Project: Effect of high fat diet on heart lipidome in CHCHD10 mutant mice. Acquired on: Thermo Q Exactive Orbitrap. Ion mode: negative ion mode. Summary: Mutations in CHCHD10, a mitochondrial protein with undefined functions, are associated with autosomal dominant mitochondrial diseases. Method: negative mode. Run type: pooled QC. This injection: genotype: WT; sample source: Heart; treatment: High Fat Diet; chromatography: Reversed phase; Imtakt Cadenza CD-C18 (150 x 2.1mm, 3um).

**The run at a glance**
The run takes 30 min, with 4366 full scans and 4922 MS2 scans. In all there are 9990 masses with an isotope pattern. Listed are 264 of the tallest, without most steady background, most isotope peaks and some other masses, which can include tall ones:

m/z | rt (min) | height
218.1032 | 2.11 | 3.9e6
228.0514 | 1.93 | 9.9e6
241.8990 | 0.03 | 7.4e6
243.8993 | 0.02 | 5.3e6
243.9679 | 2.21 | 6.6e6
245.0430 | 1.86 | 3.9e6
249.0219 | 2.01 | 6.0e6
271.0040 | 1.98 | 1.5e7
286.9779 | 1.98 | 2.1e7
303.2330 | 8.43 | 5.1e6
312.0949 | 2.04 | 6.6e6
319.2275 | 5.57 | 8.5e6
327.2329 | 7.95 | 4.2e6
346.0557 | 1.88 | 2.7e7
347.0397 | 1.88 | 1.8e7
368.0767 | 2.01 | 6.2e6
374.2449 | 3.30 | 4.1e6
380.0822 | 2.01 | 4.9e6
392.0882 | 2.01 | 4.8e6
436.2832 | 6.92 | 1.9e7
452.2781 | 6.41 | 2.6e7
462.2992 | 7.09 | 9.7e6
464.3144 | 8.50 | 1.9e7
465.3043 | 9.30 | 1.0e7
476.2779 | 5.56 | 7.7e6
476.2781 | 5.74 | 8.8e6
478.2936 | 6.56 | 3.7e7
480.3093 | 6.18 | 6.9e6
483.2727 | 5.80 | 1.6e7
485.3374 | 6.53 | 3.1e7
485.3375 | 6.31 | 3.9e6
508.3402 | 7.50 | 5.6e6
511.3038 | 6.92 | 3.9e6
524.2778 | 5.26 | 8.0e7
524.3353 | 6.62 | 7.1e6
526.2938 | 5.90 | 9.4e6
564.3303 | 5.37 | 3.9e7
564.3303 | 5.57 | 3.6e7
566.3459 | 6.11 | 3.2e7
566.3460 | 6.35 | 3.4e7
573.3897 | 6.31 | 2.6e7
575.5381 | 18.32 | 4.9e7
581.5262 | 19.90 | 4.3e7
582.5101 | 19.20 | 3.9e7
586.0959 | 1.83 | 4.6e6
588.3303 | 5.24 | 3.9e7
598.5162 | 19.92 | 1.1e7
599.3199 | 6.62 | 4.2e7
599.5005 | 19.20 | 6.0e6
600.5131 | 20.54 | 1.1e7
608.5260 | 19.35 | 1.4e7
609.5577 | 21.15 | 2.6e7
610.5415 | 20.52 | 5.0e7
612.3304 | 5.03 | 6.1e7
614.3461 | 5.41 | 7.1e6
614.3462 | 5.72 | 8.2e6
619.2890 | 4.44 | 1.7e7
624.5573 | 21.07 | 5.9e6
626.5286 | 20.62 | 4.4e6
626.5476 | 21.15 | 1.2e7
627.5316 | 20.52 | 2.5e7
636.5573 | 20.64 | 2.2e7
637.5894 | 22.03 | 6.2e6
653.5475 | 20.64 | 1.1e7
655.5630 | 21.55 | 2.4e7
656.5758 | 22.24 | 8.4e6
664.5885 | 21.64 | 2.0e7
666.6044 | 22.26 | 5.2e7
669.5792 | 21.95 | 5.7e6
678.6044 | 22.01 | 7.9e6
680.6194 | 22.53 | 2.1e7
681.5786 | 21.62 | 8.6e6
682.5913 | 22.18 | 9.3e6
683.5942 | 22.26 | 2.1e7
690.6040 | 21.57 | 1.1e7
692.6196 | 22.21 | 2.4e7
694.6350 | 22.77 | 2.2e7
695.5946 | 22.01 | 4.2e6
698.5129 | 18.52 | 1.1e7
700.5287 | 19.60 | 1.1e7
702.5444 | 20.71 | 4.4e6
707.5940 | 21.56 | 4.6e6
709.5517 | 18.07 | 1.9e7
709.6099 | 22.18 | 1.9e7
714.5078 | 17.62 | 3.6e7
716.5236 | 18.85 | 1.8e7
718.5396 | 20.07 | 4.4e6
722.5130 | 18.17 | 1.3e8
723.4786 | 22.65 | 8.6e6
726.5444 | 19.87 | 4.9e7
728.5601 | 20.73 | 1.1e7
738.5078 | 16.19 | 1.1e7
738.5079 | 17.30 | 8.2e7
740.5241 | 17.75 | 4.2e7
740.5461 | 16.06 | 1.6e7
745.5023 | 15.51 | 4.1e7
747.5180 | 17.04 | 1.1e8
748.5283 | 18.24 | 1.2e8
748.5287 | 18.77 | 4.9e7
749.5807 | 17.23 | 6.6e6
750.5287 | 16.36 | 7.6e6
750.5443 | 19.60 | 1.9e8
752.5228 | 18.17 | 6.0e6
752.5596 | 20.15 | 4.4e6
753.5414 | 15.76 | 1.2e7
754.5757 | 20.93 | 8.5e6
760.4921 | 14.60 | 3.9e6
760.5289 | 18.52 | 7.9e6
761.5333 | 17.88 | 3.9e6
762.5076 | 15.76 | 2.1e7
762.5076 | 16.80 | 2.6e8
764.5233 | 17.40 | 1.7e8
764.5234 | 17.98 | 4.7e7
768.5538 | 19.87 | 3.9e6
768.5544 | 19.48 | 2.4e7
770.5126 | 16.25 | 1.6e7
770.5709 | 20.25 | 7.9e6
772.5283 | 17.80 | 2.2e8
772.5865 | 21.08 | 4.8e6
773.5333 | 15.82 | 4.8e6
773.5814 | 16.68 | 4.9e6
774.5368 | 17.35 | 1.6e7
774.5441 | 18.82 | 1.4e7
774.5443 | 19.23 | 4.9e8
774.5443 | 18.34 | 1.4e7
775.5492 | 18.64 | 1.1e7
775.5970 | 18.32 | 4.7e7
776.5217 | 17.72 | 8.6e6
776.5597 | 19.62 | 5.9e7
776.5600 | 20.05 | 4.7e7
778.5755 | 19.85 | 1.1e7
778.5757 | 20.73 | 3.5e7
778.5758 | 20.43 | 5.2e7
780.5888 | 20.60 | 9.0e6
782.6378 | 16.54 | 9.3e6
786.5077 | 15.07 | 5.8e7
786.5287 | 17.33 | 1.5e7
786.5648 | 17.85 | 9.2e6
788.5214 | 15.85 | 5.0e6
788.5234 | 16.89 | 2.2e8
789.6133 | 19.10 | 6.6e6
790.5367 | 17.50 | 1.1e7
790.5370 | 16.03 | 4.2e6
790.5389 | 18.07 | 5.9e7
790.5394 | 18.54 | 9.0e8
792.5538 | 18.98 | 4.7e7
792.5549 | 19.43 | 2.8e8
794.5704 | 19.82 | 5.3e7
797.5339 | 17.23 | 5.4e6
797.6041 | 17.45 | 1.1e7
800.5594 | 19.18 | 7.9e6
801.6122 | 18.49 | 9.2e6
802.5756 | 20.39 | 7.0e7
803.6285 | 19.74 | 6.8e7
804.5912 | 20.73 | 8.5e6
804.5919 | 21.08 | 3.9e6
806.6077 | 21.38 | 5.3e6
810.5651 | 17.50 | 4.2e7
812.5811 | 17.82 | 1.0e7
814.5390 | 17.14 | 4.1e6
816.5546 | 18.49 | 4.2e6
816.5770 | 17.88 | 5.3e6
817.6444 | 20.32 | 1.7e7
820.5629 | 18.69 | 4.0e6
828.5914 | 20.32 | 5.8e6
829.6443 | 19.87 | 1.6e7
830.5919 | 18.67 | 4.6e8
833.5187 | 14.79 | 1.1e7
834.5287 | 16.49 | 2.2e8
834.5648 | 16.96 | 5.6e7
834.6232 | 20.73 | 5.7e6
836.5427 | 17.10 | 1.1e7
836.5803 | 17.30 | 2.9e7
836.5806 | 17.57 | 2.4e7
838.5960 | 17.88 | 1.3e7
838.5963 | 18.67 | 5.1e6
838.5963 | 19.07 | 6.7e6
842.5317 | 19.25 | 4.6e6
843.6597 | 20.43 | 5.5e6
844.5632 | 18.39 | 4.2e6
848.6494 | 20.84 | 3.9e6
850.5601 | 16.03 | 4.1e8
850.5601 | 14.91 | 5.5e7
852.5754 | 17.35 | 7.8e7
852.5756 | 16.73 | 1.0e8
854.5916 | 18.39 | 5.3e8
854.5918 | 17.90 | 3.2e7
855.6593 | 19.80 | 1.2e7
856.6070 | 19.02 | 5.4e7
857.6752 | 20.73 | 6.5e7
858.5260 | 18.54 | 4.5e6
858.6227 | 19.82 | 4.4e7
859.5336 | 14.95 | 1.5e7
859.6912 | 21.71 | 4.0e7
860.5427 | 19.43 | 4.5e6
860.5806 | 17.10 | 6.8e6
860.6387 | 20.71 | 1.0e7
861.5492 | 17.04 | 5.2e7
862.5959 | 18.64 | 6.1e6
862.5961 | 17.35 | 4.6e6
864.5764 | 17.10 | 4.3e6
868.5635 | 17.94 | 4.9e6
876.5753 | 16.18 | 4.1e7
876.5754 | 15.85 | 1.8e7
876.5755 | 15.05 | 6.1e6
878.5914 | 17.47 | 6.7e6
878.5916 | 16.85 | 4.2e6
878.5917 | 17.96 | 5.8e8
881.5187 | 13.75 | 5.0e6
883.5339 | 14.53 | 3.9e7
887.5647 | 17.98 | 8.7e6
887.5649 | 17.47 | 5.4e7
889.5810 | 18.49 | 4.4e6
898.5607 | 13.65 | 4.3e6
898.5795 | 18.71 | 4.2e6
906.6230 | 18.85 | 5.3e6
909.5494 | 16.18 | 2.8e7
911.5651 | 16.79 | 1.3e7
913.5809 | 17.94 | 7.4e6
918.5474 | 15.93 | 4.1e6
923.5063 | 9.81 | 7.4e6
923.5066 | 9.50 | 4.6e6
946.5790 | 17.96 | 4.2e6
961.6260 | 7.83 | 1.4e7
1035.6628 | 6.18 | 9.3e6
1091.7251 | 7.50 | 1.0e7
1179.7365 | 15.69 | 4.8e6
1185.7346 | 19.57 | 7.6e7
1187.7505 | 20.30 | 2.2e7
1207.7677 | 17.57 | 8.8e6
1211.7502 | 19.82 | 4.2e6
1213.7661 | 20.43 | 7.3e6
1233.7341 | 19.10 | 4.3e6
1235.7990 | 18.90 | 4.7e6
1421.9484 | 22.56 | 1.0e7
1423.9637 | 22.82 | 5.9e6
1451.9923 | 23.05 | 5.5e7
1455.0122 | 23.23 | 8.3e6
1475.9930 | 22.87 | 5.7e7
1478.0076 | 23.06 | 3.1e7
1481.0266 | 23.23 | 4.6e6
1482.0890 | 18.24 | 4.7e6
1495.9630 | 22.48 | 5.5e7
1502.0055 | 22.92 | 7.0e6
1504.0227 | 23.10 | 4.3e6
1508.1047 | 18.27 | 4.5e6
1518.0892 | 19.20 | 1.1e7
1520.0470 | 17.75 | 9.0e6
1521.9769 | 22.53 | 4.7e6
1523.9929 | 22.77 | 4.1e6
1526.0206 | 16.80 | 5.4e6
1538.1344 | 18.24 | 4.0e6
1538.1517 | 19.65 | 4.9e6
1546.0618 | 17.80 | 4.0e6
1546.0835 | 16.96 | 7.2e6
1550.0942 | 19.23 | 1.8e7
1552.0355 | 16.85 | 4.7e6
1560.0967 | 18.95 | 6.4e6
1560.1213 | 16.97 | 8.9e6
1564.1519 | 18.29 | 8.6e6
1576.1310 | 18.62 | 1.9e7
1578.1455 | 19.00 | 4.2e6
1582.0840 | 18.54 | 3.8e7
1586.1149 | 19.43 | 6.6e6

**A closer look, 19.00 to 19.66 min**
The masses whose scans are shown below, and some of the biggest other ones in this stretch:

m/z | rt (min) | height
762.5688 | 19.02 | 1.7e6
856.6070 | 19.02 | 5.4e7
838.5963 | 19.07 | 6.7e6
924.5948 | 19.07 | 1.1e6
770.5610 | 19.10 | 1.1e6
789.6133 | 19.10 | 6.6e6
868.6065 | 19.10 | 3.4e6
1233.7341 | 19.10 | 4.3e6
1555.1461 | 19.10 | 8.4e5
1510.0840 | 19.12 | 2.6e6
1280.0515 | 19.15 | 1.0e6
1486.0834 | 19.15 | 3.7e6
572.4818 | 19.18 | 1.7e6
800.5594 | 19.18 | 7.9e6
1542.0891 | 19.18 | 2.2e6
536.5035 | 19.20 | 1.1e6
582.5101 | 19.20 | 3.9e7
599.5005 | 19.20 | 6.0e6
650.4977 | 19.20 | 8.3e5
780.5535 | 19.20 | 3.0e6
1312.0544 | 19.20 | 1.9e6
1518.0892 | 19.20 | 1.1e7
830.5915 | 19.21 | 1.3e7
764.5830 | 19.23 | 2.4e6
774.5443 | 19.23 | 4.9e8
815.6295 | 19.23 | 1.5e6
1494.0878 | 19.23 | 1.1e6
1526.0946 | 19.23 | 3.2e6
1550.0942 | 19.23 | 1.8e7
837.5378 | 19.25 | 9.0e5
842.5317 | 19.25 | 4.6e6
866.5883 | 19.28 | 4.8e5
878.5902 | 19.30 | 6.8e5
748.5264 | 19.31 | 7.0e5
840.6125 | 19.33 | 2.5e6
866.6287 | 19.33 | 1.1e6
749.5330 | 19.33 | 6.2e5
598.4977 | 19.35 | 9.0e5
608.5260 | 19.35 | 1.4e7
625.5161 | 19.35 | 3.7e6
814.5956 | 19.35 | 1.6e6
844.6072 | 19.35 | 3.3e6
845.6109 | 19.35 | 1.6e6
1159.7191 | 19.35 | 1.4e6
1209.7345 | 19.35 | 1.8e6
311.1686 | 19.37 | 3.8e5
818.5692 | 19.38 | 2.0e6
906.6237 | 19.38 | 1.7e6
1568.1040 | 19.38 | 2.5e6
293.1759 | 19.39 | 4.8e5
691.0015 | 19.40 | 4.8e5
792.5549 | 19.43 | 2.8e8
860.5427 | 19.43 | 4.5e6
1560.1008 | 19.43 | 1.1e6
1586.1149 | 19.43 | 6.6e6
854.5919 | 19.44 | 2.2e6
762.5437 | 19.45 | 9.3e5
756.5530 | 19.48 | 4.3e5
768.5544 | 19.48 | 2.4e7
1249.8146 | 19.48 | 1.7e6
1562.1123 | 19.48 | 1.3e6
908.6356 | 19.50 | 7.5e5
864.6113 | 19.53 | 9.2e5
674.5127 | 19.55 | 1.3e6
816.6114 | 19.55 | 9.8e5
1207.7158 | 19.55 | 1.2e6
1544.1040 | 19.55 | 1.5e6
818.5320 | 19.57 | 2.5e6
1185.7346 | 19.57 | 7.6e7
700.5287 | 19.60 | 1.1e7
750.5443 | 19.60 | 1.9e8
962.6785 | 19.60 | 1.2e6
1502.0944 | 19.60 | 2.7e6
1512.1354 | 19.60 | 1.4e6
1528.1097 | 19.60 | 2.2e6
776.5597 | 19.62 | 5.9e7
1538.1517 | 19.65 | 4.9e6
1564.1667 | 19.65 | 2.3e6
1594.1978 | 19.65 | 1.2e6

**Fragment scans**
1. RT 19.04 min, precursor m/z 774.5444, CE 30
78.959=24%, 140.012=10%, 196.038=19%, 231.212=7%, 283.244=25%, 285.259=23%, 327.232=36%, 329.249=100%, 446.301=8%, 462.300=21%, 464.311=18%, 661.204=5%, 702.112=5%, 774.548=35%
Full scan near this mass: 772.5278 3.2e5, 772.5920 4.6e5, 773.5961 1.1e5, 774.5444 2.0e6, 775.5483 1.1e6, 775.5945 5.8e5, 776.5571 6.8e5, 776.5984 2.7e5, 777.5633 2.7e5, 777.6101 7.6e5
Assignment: Ion C45H77NO7P-, likely [M-H]- of C45H78NO7P; structure open. Estimated probability 0.92. Likely class: Glycerophospholipids.

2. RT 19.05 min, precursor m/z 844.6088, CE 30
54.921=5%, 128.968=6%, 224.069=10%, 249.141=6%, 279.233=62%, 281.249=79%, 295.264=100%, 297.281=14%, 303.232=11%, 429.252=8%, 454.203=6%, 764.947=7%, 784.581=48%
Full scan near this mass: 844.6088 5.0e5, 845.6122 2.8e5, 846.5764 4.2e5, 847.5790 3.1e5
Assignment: Best ion formula, uncertain: C46H87NO10P-.

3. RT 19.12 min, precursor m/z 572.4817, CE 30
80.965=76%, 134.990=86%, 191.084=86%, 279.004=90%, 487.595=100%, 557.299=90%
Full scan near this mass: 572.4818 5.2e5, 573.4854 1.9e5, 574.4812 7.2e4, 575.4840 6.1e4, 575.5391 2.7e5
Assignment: Composition C34H67ClNO3-; not identified further. This ion alone may not settle the call. Some main peaks are unassigned, so the spectrum may be mixed.

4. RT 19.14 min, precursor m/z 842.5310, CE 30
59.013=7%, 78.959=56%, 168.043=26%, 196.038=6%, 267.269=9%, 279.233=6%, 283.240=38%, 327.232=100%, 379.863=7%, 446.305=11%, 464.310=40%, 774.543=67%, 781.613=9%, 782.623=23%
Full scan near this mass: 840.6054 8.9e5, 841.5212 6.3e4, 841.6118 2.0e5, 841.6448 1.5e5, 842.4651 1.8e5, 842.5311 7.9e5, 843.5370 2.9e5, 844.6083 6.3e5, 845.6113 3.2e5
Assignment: Elutes with scan 1, and together they fit one molecule, C45H78NO7P, as [M-H]- there and [M-H+HCOONa]- here. Probably PE O-40:7, C45H78NO7P, as [M-H+HCOONa]-. This ion alone may not settle the call. Estimated probability 0.88.

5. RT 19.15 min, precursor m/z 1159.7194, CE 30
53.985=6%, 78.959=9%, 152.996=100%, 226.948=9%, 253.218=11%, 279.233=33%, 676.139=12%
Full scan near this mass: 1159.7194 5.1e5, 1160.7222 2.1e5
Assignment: Best ion formula, uncertain: C61H109O16P2-. Estimated probability 0.59. Likely class: Glycerophospholipids.
Possible structures for C61H110O16P2 [M-H]- (probability): CCCCCC=CCC=CCCCCCCCC(=O)OCC(O)COP(=O)(O)OCC(O)COP(=O)(O)OCC(COC(=O)CCCCCCCC=CCC=CCCCCC)OC(=O)CCCCCCCC=CCCCCCC 10% | CCCCCC=CCC=CCCCCCCCC(=O)OCC(O)COP(=O)(O)OCC(O)COP(=O)(O)OCC(COC(=O)CCCCCCCC=CCCCCCC)OC(=O)CCCCCCCC=CCC=CCCCCC 6% | CCCCCC=CCC=CCCCCCCCC(=O)OCC(COP(=O)(O)OCC(O)COP(=O)(O)OCC(O)COC(=O)CCCCCCCC=CCCCCCC)OC(=O)CCCCCCCC=CCC=CCCCCC 5% | something else 79%

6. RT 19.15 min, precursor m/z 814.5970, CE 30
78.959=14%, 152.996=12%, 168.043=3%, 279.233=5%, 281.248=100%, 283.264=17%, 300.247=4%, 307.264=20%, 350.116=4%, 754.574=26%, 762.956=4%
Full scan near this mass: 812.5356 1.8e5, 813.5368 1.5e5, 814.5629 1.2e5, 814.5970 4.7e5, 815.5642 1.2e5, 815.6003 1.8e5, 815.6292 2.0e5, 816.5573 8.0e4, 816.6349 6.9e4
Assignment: Ion C45H85NO9P-, likely [M+HCOO]- of C44H84NO7P; structure open. Estimated probability 0.95. Likely class: Glycerophospholipids.

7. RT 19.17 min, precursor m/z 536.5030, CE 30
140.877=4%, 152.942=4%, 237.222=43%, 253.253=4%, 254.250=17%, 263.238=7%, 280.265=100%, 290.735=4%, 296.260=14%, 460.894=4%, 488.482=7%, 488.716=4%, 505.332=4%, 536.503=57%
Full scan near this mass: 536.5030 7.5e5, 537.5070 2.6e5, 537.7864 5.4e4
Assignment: Comes out with scan 3, and the two masses fit one molecule, C34H67NO3, as [M+Cl]- there and [M-H]- here. Tentatively the lipid Cer 34:1;O2 (C34H67NO3, [M-H]-). Estimated probability 0.57.

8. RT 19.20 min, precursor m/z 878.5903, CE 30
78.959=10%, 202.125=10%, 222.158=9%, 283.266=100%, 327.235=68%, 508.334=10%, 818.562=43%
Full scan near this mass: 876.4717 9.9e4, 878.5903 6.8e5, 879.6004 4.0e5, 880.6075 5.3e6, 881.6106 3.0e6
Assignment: Best ion formula, uncertain: C49H85NO10P-. A better scan would help confirm this.

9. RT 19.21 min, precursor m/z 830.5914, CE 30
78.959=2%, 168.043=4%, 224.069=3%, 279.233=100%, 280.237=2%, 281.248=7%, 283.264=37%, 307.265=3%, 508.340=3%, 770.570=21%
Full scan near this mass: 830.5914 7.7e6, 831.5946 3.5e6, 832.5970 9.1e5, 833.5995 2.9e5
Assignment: Level 3: PC 18:0_18:2 | C44H84NO8P | [M+HCOO]-.

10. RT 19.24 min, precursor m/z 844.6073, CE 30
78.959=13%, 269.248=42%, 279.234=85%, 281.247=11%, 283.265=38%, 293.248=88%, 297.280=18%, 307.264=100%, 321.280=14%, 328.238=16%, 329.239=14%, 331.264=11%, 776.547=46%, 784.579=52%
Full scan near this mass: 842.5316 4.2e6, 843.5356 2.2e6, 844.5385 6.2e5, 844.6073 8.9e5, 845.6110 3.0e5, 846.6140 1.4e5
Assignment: Best ion formula, uncertain: C46H87NO10P-.

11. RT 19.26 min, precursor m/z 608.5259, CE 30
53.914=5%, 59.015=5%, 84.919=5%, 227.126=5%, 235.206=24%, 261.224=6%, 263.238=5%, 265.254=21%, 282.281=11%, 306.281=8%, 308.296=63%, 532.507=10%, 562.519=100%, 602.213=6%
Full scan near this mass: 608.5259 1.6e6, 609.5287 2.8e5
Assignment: Composition C37H70NO5-; not identified further. Estimated probability 1.00. Likely class: Fatty Acyls.

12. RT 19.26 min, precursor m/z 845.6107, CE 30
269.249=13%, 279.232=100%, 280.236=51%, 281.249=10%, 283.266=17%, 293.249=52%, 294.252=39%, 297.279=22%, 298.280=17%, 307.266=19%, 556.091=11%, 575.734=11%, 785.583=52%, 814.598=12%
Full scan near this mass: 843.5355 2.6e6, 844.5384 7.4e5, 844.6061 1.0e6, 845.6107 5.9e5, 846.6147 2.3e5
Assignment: Best ion formula, uncertain: C46H87NO10P-.

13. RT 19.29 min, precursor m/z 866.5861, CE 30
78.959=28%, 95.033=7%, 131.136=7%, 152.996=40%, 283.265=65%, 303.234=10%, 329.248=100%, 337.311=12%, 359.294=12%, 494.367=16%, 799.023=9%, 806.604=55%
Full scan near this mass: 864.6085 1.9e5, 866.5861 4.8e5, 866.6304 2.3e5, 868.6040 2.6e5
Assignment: Tentatively the lipid PI 36:0 (C45H87O13P, [M-H]-). The selected precursor is its M+1 isotope peak. Estimated probability 0.66.

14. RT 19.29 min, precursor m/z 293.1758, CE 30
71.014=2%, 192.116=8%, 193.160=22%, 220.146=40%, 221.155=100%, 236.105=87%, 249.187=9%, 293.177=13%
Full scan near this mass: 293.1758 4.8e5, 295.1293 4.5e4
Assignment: Likely CC(C)(C)C1=CC(O)(CCC(=O)O)C=C(C(C)(C)C)C1=O or a close isomer (C17H26O4, [M-H]-). Estimated probability 0.82. Likely class: Prenol lipids.
Possible structures for C17H26O4 [M-H]- (probability): CC(C)(C)C1=CC(O)(CCC(=O)O)C=C(C(C)(C)C)C1=O 46% | something else 54%

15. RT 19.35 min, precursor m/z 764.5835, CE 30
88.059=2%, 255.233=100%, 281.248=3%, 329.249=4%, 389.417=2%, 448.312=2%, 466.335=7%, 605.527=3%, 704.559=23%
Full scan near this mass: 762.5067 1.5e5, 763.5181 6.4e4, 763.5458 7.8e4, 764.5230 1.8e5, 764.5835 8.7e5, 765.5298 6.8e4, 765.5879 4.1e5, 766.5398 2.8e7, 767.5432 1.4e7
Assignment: Ion C41H83NO9P-, likely [M+HCOO]- of C40H82NO7P; structure open. Estimated probability 0.98. Likely class: Glycerophospholipids.

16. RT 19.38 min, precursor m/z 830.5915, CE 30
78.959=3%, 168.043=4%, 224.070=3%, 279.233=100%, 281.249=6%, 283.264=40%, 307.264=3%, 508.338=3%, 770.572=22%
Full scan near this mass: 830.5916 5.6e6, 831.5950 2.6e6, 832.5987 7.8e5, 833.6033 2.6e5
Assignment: PC 18:0_18:2, C44H84NO8P, [M+HCOO]-; phosphatidylcholine by its class-specific fragments.

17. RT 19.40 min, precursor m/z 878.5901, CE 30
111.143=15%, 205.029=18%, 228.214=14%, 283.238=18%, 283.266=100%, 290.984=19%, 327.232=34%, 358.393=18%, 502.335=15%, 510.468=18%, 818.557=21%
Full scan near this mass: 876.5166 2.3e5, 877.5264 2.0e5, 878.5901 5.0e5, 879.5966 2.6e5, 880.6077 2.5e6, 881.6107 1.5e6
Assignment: Composition C47H86NNaO10P-; not identified further. This ion alone may not settle the call.

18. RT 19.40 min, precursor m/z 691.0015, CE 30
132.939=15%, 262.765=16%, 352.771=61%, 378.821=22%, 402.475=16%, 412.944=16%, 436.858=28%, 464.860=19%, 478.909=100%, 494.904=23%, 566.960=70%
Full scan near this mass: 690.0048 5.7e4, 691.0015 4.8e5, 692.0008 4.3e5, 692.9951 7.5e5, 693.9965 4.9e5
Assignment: Reads as inorganic or metal-containing ion. Estimated probability 0.80.

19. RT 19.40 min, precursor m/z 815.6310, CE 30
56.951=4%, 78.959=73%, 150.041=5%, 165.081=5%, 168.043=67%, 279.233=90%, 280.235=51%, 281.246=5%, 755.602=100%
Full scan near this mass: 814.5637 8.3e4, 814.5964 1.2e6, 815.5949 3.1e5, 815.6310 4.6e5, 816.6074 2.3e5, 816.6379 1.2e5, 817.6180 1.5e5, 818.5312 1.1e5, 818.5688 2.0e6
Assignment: Composition C45H88N2O8P-; not identified further. Estimated probability 1.00. Likely class: Sphingolipids.

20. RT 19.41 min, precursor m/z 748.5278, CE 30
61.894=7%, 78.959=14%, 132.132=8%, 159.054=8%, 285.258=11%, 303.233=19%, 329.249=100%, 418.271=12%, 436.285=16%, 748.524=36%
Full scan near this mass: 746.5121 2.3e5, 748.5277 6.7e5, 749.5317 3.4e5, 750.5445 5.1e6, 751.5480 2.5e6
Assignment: Ion C43H75NO7P-, likely [M-H]- of C43H76NO7P; structure open. Estimated probability 0.97. Likely class: Glycerophospholipids.

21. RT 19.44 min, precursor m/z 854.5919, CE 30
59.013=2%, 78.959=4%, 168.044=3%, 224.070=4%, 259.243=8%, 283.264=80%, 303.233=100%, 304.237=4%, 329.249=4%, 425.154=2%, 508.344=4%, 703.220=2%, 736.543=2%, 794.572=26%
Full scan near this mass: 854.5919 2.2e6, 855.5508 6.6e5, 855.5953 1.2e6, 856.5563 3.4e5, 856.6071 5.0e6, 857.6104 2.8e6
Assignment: phosphatidylcholine; PC 18:0_20:4; C46H84NO8P; [M+HCOO]-.

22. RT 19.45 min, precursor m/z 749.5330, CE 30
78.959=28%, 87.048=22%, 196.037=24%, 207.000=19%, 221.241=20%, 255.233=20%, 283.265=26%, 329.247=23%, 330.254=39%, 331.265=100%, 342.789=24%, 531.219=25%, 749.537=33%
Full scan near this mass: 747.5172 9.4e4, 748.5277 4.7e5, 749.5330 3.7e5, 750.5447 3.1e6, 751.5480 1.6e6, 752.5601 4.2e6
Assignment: Probably PE O-38:6, C43H76NO7P, as [M-H]-. The selected precursor is its M+1 isotope peak. Estimated probability 0.88.

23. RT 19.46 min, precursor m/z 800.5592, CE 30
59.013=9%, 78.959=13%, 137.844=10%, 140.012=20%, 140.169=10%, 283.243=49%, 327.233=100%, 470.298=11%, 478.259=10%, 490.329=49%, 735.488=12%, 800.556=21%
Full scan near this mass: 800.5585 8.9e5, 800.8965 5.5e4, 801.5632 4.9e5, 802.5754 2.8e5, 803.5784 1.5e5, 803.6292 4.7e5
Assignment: Ion C47H79NO7P-, likely [M-H]- of C47H80NO7P; structure open. Estimated probability 0.95. Likely class: Glycerophospholipids.

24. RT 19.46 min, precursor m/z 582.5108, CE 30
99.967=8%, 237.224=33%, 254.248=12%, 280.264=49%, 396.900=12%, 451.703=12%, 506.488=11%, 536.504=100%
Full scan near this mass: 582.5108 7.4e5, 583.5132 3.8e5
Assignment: This mass peaks at the same time as that of scan 7, and together they fit one molecule, C34H67NO3, as [M-H]- there and [M+HCOO]- here. The ion is then C35H68NO5-.

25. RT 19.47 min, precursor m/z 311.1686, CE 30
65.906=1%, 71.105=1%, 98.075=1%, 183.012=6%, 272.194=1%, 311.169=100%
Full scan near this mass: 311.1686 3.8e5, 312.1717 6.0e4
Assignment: Ion C17H27O3S-, likely [M-H]- of C17H28O3S; structure open. A better scan would help confirm this. Estimated probability 0.78.
Possible structures for C17H28O3S [M-H]- (probability): C11-LAS, CCCCCCC(CCCC)c1ccc(S(=O)(=O)O)cc1 17% | 4-undecan-3-ylbenzenesulfonic acid, CCCCCCCCC(CC)c1ccc(S(=O)(=O)O)cc1 5% | 4-undecylbenzenesulfonic acid, CCCCCCCCCCCc1ccc(S(=O)(=O)O)cc1 3% | something else 75%

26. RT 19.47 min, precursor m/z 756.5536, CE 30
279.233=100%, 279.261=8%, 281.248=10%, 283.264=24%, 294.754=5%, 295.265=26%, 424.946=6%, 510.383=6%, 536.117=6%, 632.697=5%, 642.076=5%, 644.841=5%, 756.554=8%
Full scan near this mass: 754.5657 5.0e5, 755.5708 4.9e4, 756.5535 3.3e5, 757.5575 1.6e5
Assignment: Best ion formula, uncertain: C42H79NO8P-.

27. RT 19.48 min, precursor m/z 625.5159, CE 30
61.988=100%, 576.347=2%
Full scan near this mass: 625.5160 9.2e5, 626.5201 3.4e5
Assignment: This mass peaks at the same time as that of scan 11, and the two masses fit one molecule, C36H69NO3, as [M+HCOO]- there and [M+NO3]- here. From this scan alone: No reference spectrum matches. Tentative formulas, best first: C36H69N2O6- 0.50.

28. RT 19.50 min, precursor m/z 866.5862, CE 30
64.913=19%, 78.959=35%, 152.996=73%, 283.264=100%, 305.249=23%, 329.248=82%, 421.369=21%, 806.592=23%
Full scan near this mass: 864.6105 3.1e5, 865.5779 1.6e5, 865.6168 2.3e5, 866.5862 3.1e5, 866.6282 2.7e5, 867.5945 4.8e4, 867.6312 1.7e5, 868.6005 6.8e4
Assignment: Best ion formula, uncertain: C45H86O13P-. Estimated probability 0.83. Likely class: Glycerophospholipids. The selected precursor is its M+1 isotope peak.

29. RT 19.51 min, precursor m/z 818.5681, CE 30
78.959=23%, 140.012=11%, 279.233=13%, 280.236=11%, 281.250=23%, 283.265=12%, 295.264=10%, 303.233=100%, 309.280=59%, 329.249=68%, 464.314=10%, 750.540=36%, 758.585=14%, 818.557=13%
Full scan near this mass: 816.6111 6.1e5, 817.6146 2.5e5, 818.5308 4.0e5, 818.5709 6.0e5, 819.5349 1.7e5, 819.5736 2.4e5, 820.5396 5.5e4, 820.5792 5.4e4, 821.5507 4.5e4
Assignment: Fragments are those of a phosphatidylethanolamine. Mass fits PE 20:1_22:5, C47H82NO8P, as [M-H]-.

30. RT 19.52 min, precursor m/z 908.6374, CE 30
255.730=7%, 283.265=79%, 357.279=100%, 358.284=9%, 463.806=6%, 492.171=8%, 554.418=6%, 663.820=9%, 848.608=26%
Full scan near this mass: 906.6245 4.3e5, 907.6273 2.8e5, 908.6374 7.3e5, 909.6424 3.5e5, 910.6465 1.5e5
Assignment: Ion C51H91NO10P-, likely [M+HCOO]- of C50H90NO8P; structure open. Estimated probability 0.96. Likely class: Glycerophospholipids.

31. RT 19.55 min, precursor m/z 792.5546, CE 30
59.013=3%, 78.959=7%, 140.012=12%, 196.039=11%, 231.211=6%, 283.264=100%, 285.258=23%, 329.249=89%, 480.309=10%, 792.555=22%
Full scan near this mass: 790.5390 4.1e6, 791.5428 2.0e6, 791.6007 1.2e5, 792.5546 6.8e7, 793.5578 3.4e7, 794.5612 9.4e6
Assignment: phosphatidylethanolamine; PE 18:0_22:5; C45H80NO8P; [M-H]-. Double-bond positions are not determined.

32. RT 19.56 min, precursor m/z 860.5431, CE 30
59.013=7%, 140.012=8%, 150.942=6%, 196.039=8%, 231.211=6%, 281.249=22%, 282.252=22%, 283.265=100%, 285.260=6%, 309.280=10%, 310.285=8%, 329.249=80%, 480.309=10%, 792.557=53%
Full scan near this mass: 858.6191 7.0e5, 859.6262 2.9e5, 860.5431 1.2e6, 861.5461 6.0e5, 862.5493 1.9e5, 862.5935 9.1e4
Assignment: Comes out with scan 31, and together they fit one molecule, C45H80NO8P, as [M-H]- there and [M-H+HCOONa]- here. So this ion is probably C46H80NNaO10P-.

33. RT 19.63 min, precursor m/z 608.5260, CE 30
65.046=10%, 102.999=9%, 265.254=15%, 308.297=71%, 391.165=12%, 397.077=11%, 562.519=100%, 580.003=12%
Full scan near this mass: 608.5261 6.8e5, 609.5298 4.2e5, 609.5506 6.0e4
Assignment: Composition C37H70NO5-; not identified further. Estimated probability 1.00. Likely class: Fatty Acyls.

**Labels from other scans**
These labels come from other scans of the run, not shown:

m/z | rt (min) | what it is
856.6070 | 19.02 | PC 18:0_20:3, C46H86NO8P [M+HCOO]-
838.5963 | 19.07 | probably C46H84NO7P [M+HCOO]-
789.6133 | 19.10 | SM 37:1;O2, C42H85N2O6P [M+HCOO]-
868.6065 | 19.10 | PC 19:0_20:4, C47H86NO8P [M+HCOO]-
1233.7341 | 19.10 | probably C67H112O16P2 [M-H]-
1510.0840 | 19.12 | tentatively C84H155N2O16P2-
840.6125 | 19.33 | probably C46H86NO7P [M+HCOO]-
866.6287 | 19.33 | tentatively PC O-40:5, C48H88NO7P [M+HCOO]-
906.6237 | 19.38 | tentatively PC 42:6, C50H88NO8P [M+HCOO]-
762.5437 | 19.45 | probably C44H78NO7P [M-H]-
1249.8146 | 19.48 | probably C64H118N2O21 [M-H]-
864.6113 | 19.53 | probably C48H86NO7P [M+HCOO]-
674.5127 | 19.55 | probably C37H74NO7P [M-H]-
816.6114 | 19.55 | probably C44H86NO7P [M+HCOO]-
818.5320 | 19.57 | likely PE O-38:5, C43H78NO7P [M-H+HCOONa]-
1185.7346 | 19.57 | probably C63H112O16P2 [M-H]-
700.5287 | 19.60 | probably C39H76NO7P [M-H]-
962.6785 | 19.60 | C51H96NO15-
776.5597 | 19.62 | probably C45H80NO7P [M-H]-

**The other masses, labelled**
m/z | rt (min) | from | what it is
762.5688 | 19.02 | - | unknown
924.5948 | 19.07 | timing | probably [M+HCOO+HCOONa]- of the molecule that gives 856.6070 (PC 18:0_20:3)
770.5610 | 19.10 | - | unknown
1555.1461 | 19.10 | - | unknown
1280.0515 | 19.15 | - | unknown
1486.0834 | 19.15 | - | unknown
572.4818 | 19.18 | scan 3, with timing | probably [M+Cl]- of the molecule that gives 536.5035 (tentatively Cer 34:1;O2)
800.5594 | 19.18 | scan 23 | probably C47H80NO7P [M-H]-
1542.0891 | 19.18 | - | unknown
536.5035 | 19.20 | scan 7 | tentatively Cer 34:1;O2, C34H67NO3 [M-H]-
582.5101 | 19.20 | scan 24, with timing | probably [M+HCOO]- of the molecule that gives 536.5035 (tentatively Cer 34:1;O2)
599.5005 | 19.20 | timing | probably [M+NO3]- of the molecule that gives 536.5035 (tentatively Cer 34:1;O2)
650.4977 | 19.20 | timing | probably [M+CF3COO]- of the molecule that gives 536.5035 (tentatively Cer 34:1;O2)
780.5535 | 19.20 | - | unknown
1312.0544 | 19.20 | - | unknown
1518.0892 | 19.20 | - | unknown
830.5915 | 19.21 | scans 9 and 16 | PC 18:0_18:2, C44H84NO8P [M+HCOO]-
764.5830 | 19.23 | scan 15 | probably C40H82NO7P [M+HCOO]-
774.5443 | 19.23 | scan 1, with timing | probably [M-H]- of the molecule that gives 842.5317 (likely PE O-40:7)
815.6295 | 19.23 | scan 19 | C45H88N2O8P-
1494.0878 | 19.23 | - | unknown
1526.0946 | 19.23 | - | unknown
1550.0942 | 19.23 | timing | probably [2M-H]- of the molecule that gives 842.5317 (likely PE O-40:7)
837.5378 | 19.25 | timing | probably [M+NO3]- of the molecule that gives 842.5317 (likely PE O-40:7)
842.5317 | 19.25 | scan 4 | likely PE O-40:7, C45H78NO7P [M-H+HCOONa]-
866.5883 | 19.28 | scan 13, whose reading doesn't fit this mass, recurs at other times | unknown (perhaps background, or a peak's tail)
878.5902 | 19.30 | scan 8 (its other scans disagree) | tentatively C49H85NO10P-
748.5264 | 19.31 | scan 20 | probably C43H76NO7P [M-H]-
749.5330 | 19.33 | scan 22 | perhaps an isotope peak of C43H75NO7P-
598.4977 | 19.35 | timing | probably [M+Cl]- of the molecule that gives 608.5260 (C36H69NO3)
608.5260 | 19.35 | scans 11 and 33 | C37H70NO5-, which with 598.4977 and 625.5161 fits [M+HCOO]- of C36H69NO3
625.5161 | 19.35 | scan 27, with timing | probably [M+NO3]- of the molecule that gives 608.5260 (C36H69NO3)
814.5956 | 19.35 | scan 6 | probably C44H84NO7P [M+HCOO]-
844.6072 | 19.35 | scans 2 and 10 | tentatively C46H87NO10P-
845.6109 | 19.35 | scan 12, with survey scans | probably an isotope peak of 844.6072
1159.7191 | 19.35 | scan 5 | tentatively C61H109O16P2-
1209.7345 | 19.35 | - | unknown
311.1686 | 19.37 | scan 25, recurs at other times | probably C17H28O3S [M-H]- (perhaps background, or a peak's tail)
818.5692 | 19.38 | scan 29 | PE 20:1_22:5, C47H82NO8P [M-H]-
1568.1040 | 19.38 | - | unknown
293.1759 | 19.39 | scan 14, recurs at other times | likely CC(C)(C)C1=CC(O)(CCC(=O)O)C=C(C(C)(C)C)C1=O or an isomer, C17H26O4 [M-H]-, usually a lab contaminant (perhaps background, or a peak's tail)
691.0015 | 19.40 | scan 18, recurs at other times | probably an inorganic or metal-containing ion (perhaps background, or a peak's tail)
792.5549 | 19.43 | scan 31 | PE 18:0_22:5, C45H80NO8P [M-H]-
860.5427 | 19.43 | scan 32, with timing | probably [M-H+HCOONa]- of the molecule that gives 792.5549 (PE 18:0_22:5)
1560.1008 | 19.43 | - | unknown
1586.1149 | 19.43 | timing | probably [2M-H]- of the molecule that gives 792.5549 (PE 18:0_22:5)
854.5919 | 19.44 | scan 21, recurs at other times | PC 18:0_20:4, C46H84NO8P [M+HCOO]- (perhaps background, or a peak's tail)
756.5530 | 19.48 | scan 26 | tentatively C42H79NO8P-
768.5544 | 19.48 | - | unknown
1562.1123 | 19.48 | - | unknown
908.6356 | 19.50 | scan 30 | probably C50H90NO8P [M+HCOO]-
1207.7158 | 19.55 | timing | probably [M+Na-2H]- of the molecule that gives 1185.7346 (C63H112O16P2)
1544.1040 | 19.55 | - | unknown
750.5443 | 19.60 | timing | probably [M-H]- of the molecule that gives 818.5320 (likely PE O-38:5)
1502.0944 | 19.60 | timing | probably [2M-H]- of the molecule that gives 818.5320 (likely PE O-38:5)
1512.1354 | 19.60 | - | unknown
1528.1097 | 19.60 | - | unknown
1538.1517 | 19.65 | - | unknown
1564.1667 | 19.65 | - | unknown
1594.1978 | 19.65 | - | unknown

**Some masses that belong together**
- At 19.02 min, 2 masses probably come from one molecule, PC 18:0_20:3 (C46H86NO8P): 856.6070 [M+HCOO]- and 924.5948 [M+HCOO+HCOONa]-.
- At 19.20 min, 5 masses probably come from one molecule, tentatively Cer 34:1;O2 (C34H67NO3): 536.5035 [M-H]-, 582.5101 [M+HCOO]-, 572.4818 [M+Cl]-, 599.5005 [M+NO3]- and 650.4977 [M+CF3COO]-.
- At 19.25 min, 4 masses probably come from one molecule, likely PE O-40:7 (C45H78NO7P): 842.5317 [M-H+HCOONa]-, 774.5443 [M-H]-, 837.5378 [M+NO3]- and 1550.0942 [2M-H]-.
- At 19.35 min, 3 masses probably come from one molecule, C36H69NO3: 608.5260 [M+HCOO]-, 598.4977 [M+Cl]- and 625.5161 [M+NO3]-.
- At 19.43 min, 3 masses probably come from one molecule, PE 18:0_22:5 (C45H80NO8P): 792.5549 [M-H]-, 860.5427 [M-H+HCOONa]- and 1586.1149 [2M-H]-.
- At 19.57 min, 3 masses probably come from one molecule, likely PE O-38:5 (C43H78NO7P): 818.5320 [M-H+HCOONa]-, 750.5443 [M-H]- and 1502.0944 [2M-H]-.
- At 19.57 min, 2 masses probably come from one molecule, C63H112O16P2: 1185.7346 [M-H]- and 1207.7158 [M+Na-2H]-.